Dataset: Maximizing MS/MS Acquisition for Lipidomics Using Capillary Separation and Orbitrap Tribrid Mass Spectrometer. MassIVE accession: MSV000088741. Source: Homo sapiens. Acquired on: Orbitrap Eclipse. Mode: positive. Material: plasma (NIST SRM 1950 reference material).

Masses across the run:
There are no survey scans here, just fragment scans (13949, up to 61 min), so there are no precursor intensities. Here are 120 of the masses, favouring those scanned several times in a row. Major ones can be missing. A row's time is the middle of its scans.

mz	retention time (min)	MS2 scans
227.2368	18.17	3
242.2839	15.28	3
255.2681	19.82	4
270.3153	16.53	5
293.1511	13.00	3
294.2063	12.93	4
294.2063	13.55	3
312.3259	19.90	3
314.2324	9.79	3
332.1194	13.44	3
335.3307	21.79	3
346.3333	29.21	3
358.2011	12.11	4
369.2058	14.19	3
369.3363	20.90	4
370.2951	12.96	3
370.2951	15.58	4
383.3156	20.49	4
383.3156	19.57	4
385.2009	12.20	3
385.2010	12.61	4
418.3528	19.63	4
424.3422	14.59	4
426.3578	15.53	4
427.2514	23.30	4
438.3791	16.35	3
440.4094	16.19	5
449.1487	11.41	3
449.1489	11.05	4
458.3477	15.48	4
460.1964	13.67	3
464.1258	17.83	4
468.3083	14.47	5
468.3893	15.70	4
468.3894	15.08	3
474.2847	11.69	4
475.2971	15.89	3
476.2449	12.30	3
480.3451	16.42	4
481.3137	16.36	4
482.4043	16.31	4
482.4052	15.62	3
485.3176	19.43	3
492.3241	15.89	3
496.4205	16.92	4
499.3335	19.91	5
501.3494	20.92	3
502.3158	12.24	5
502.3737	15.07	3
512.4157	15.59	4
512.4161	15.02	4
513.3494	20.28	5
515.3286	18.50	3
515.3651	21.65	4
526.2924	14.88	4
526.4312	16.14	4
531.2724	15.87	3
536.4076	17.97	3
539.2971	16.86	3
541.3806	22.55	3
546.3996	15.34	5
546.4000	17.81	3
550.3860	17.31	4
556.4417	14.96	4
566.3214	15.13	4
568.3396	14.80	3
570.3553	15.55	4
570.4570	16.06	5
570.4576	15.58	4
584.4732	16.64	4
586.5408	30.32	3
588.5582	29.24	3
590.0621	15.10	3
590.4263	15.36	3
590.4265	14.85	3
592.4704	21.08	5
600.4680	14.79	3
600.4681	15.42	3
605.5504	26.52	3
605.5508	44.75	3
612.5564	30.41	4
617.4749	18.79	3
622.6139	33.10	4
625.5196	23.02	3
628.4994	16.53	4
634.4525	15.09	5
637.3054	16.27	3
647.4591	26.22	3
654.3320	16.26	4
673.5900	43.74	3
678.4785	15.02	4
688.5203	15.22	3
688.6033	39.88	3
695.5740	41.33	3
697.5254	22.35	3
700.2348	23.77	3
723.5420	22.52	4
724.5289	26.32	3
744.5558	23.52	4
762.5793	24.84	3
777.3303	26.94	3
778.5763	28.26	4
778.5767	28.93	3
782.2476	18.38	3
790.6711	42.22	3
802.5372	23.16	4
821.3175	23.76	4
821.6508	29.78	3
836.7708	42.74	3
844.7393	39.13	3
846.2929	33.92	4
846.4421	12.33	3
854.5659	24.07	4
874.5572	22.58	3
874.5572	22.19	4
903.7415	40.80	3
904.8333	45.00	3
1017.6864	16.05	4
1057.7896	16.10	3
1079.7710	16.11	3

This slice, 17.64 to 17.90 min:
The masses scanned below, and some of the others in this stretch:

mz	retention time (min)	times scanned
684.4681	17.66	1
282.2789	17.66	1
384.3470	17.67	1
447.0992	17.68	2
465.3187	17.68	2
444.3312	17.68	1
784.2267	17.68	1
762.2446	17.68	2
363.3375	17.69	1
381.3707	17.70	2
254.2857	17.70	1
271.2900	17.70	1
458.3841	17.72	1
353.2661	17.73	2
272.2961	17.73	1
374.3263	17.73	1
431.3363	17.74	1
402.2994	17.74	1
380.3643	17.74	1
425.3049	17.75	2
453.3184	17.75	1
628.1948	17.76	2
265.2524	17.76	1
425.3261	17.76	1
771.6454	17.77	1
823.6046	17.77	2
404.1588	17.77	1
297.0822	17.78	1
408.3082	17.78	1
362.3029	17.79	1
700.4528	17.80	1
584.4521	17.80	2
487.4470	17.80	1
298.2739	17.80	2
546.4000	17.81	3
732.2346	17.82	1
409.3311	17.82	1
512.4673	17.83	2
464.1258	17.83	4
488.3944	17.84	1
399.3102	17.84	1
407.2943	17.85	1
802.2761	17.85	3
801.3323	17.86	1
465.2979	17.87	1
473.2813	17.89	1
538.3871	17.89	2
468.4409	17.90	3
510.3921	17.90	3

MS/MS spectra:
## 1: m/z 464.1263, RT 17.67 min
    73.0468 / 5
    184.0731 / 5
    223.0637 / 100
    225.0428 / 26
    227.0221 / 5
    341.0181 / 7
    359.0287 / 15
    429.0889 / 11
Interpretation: Likely siloxane background ion.

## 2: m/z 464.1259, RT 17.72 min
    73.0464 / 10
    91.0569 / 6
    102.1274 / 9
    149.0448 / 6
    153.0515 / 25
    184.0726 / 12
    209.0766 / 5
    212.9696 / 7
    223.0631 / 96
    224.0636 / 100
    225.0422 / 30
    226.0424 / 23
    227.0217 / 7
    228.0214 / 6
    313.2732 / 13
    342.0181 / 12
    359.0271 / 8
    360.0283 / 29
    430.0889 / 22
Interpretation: Likely siloxane background ion. This scan alone may not settle the call.

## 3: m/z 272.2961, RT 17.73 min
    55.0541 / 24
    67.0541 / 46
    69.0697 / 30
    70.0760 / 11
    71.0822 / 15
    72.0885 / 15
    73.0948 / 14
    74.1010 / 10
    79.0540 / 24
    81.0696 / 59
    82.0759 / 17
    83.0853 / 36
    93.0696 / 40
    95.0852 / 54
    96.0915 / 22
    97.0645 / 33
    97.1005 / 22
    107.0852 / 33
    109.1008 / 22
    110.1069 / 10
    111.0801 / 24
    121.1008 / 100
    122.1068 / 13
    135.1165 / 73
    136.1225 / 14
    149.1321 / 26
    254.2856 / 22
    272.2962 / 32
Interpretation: Losses from the precursor: H2O to 254.2856. Small ions: 69.0697 C5H9+, 67.0541 C5H7+, 55.0541 C4H7+. No confident formula. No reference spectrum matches.

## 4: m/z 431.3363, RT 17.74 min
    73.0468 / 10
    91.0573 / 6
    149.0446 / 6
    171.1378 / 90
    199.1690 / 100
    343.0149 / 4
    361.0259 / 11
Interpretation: Best ion formula, uncertain: C24H47O6+.
Fragment ions: m/z 149.0446 C5H9O5+; m/z 171.1378 C10H19O2+; m/z 199.1690 C12H23O2+

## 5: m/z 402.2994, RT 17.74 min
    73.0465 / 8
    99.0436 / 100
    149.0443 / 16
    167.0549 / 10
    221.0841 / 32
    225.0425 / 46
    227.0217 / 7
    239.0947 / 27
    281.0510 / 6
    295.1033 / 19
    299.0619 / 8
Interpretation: Likely siloxane background ion.

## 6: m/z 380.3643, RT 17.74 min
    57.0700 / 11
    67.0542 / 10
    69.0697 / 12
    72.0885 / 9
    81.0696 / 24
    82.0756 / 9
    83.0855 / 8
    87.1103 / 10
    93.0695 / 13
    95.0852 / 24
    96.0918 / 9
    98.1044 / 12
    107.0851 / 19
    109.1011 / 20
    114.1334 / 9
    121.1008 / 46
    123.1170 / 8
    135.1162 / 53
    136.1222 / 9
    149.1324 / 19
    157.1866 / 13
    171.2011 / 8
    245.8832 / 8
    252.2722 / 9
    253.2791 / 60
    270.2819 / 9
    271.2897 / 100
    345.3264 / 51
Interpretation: Losses from the precursor: H2O + NH3 to 345.3264. Small ions: 149.1324 C11H17+, 135.1162 C10H15+, 123.1170 C9H15+, 121.1008 C9H13+, 109.1011 C8H13+, 107.0851 C8H11+, 95.0852 C7H11+, 93.0695 C7H9+, 83.0855 C6H11+, 81.0696 C6H9+, 69.0697 C5H9+, 67.0542 C5H7+, 57.0700 C4H9+. No confident formula. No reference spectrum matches.

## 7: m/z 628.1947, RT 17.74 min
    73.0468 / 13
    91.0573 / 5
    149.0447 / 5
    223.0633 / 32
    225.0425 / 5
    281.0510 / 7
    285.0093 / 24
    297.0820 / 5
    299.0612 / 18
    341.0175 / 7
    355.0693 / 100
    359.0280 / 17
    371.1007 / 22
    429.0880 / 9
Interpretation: Likely siloxane background ion.

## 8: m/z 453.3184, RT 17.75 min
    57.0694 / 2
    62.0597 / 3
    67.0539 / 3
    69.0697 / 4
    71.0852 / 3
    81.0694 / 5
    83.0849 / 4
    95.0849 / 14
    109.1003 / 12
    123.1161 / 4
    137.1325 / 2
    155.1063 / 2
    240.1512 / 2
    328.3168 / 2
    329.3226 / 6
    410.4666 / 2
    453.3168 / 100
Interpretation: Best ion formula, uncertain: C24H46NaO6+. Another ion of the same compound would help confirm this.
Fragment ions: m/z 57.0694 C4H9+; m/z 67.0539 C5H7+; m/z 69.0697 C5H9+; m/z 71.0852 C5H11+; m/z 81.0694 C6H9+; m/z 83.0849 C6H11+; m/z 95.0849 C7H11+; m/z 109.1003 C8H13+; m/z 123.1161 C9H15+; m/z 137.1325 C10H17+; m/z 155.1063 C9H15O2+; m/z 453.3168 C24H46NaO6+ (precursor)

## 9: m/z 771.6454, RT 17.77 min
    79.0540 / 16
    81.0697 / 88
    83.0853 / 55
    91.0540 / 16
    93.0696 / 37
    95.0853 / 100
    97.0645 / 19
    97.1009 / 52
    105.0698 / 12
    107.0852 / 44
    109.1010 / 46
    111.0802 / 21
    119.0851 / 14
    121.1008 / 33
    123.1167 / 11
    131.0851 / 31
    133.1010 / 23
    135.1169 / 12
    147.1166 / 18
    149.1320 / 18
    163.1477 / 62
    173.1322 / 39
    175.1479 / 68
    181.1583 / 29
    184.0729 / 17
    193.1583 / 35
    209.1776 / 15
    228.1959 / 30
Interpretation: Small ions: 173.1322 C13H17+, 163.1477 C12H19+, 149.1320 C11H17+, 147.1166 C11H15+, 135.1169 C10H15+, 133.1010 C10H13+, 131.0851 C10H11+, 123.1167 C9H15+, 121.1008 C9H13+, 119.0851 C9H11+, 111.0802 C7H11O+, 109.1010 C8H13+, 107.0852 C8H11+, 105.0698 C8H9+, 97.1009 C7H13+, 97.0645 C6H9O+, 95.0853 C7H11+, 93.0696 C7H9+, 91.0540 C7H7+, 83.0853 C6H11+, 81.0697 C6H9+, 79.0540 C6H7+. No confident formula. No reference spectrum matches.

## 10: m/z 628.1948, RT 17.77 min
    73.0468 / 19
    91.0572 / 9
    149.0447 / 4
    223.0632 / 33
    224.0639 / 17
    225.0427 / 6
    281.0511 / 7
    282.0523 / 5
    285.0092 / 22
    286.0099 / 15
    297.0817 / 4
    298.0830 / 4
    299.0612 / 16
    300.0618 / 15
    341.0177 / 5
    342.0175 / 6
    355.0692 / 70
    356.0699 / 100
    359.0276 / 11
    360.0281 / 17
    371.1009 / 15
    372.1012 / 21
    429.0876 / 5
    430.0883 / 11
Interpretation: Likely siloxane background ion.

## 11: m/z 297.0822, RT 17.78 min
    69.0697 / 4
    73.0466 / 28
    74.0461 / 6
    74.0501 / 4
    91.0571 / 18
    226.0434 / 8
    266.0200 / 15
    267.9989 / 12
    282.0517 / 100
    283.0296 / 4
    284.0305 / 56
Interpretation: Likely metal adduct ion.

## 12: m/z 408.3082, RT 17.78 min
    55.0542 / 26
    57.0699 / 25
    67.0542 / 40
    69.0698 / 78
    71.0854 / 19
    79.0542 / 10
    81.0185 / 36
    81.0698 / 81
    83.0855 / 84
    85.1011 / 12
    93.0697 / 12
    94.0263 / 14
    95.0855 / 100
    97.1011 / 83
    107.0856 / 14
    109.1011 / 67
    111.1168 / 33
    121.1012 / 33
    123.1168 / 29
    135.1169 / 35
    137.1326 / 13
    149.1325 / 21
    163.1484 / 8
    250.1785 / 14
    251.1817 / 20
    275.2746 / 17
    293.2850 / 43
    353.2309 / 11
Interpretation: Small ions: 149.1325 C11H17+, 137.1326 C10H17+, 135.1169 C10H15+, 123.1168 C9H15+, 121.1012 C9H13+, 111.1168 C8H15+, 109.1011 C8H13+, 107.0856 C8H11+, 97.1011 C7H13+, 95.0855 C7H11+, 93.0697 C7H9+, 85.1011 C6H13+, 83.0855 C6H11+, 81.0698 C6H9+, 79.0542 C6H7+, 71.0854 C5H11+, 69.0698 C5H9+, 67.0542 C5H7+, 57.0699 C4H9+, 55.0542 C4H7+. No confident formula. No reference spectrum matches.

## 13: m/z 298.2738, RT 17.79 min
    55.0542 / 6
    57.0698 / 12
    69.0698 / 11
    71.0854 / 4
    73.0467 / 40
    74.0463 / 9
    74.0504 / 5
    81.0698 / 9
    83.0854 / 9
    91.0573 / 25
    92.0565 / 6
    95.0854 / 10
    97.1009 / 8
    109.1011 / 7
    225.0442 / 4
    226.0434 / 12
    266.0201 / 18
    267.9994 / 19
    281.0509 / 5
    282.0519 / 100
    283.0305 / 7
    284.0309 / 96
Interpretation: The ion is C18H36NO2+. This scan alone may not settle the call. Some main peaks are unassigned, so the spectrum may be mixed.

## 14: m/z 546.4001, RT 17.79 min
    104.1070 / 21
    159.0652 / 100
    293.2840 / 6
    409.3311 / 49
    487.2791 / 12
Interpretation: Best ion formula, uncertain: C29H56NO8+. The call may need more than this one scan.
Fragment ions: m/z 159.0652 C7H11O4+; m/z 293.2840 C20H37O+; m/z 409.3311 C25H45O4+

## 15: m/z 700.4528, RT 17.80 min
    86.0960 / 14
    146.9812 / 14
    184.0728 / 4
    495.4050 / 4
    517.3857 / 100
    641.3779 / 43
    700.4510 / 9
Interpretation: Likely the lipid PC 27:1;O (C35H68NO9P, [M+Na]+).
Fragment ions: m/z 86.0960 C5H12N+; m/z 146.9812 C2H5NaO4P+; m/z 641.3779 C32H59NaO9P+ loss of C3H9N; m/z 700.4510 C35H68NNaO9P+ (precursor)

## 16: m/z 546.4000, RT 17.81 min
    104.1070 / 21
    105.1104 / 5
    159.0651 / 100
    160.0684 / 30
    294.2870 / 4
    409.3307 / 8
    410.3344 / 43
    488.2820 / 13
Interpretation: Best ion formula, uncertain: C29H56NO8+. The call may need more than this one scan.
Fragment ions: m/z 159.0651 C7H11O4+; m/z 409.3307 C25H45O4+

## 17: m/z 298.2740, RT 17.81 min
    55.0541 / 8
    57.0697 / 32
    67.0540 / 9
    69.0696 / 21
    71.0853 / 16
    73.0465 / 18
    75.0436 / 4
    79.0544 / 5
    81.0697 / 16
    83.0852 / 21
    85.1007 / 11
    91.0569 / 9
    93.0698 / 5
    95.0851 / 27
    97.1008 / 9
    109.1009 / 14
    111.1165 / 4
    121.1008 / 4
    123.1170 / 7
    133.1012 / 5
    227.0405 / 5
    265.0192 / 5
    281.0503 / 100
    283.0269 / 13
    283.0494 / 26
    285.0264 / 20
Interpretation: C18H36NO2+; most likely C18H32O2 as [M+NH4]+. No structure assigned. Some main peaks are unassigned, so the spectrum may be mixed.

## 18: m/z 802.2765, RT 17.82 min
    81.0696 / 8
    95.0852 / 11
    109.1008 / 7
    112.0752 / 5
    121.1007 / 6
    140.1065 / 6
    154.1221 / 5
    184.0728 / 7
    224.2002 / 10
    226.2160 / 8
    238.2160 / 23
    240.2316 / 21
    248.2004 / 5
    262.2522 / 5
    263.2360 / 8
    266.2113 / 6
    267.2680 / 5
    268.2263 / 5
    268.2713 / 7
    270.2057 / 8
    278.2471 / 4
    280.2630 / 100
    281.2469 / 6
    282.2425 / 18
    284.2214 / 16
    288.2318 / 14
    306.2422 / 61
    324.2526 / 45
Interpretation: Small ions: 154.1221 C9H16NO+, 140.1065 C8H14NO+, 121.1007 C9H13+, 112.0752 C6H10NO+, 109.1008 C8H13+, 95.0852 C7H11+, 81.0696 C6H9+. No confident formula. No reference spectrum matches.

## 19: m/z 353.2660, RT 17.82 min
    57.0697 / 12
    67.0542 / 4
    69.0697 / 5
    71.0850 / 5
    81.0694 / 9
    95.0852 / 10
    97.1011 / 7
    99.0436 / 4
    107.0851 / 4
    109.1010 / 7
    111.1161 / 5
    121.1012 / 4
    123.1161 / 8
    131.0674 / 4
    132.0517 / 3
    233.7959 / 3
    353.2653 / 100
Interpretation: Best ion formula, uncertain: C19H38NaO4+.
Fragment ions: m/z 57.0697 C4H9+; m/z 67.0542 C5H7+; m/z 69.0697 C5H9+; m/z 71.0850 C5H11+; m/z 81.0694 C6H9+; m/z 95.0852 C7H11+; m/z 97.1011 C7H13+; m/z 99.0436 C5H7O2+; m/z 107.0851 C8H11+; m/z 109.1010 C8H13+; m/z 111.1161 C8H15+; m/z 121.1012 C9H13+; m/z 123.1161 C9H15+; m/z 353.2653 C19H38NaO4+ (precursor)

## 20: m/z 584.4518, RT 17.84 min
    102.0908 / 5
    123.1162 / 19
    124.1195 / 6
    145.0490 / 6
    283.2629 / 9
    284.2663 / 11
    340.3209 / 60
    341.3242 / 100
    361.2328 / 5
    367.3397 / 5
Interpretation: The ion is C33H62NO7+. This scan alone may not settle the call.

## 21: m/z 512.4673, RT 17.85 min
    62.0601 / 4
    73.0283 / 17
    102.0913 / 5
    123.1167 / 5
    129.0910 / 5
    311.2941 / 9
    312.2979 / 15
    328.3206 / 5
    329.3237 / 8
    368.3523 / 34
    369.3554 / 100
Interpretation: The ion is C31H62NO4+. Some main peaks are unassigned, so the spectrum may be mixed.

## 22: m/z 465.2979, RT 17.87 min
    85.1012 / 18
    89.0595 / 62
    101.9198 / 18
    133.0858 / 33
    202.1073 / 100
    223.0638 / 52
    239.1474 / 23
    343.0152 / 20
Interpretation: Small ions: 133.0858 C6H13O3+, 89.0595 C4H9O2+, 85.1012 C6H13+. No confident formula. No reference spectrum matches.

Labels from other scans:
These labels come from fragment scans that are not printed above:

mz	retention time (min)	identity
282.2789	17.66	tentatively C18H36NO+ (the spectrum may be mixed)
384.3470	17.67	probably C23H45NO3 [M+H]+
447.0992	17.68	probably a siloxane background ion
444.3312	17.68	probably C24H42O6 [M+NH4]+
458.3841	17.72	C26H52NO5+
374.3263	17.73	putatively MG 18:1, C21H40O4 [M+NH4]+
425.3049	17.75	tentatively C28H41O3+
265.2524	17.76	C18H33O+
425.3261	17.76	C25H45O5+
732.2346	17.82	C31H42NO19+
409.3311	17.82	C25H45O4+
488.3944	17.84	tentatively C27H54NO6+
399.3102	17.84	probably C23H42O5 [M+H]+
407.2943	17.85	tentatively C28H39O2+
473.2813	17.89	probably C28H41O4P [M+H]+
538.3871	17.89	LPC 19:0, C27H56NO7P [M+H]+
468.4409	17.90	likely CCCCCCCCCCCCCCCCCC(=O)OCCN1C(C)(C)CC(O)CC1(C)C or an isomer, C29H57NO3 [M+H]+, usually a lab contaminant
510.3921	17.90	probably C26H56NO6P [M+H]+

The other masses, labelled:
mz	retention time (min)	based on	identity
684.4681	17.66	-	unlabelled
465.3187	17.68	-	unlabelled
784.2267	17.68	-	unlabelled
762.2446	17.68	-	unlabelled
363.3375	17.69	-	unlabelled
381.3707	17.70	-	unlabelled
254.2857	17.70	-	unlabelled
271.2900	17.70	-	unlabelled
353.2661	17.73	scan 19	tentatively C19H38NaO4+
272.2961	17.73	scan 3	unlabelled
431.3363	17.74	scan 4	tentatively C24H47O6+
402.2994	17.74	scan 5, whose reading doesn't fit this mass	unlabelled
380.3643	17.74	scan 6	unlabelled
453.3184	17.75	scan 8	tentatively C24H46NaO6+
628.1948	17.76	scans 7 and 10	probably a siloxane background ion
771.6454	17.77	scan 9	unlabelled
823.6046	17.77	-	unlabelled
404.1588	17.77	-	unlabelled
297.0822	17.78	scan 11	probably a metal adduct ion
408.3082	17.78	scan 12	unlabelled
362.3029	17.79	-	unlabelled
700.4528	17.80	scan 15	likely PC 27:1;O, C35H68NO9P [M+Na]+
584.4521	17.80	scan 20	probably C33H62NO7+
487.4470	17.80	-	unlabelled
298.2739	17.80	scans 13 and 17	probably C18H32O2 [M+NH4]+ (the spectrum may be mixed)
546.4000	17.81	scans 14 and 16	tentatively C29H56NO8+
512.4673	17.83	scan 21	probably C31H62NO4+ (the spectrum may be mixed)
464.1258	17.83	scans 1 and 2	probably a siloxane background ion
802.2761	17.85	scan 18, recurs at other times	unlabelled (perhaps background, or a peak's tail)
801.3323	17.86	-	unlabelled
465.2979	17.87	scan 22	unlabelled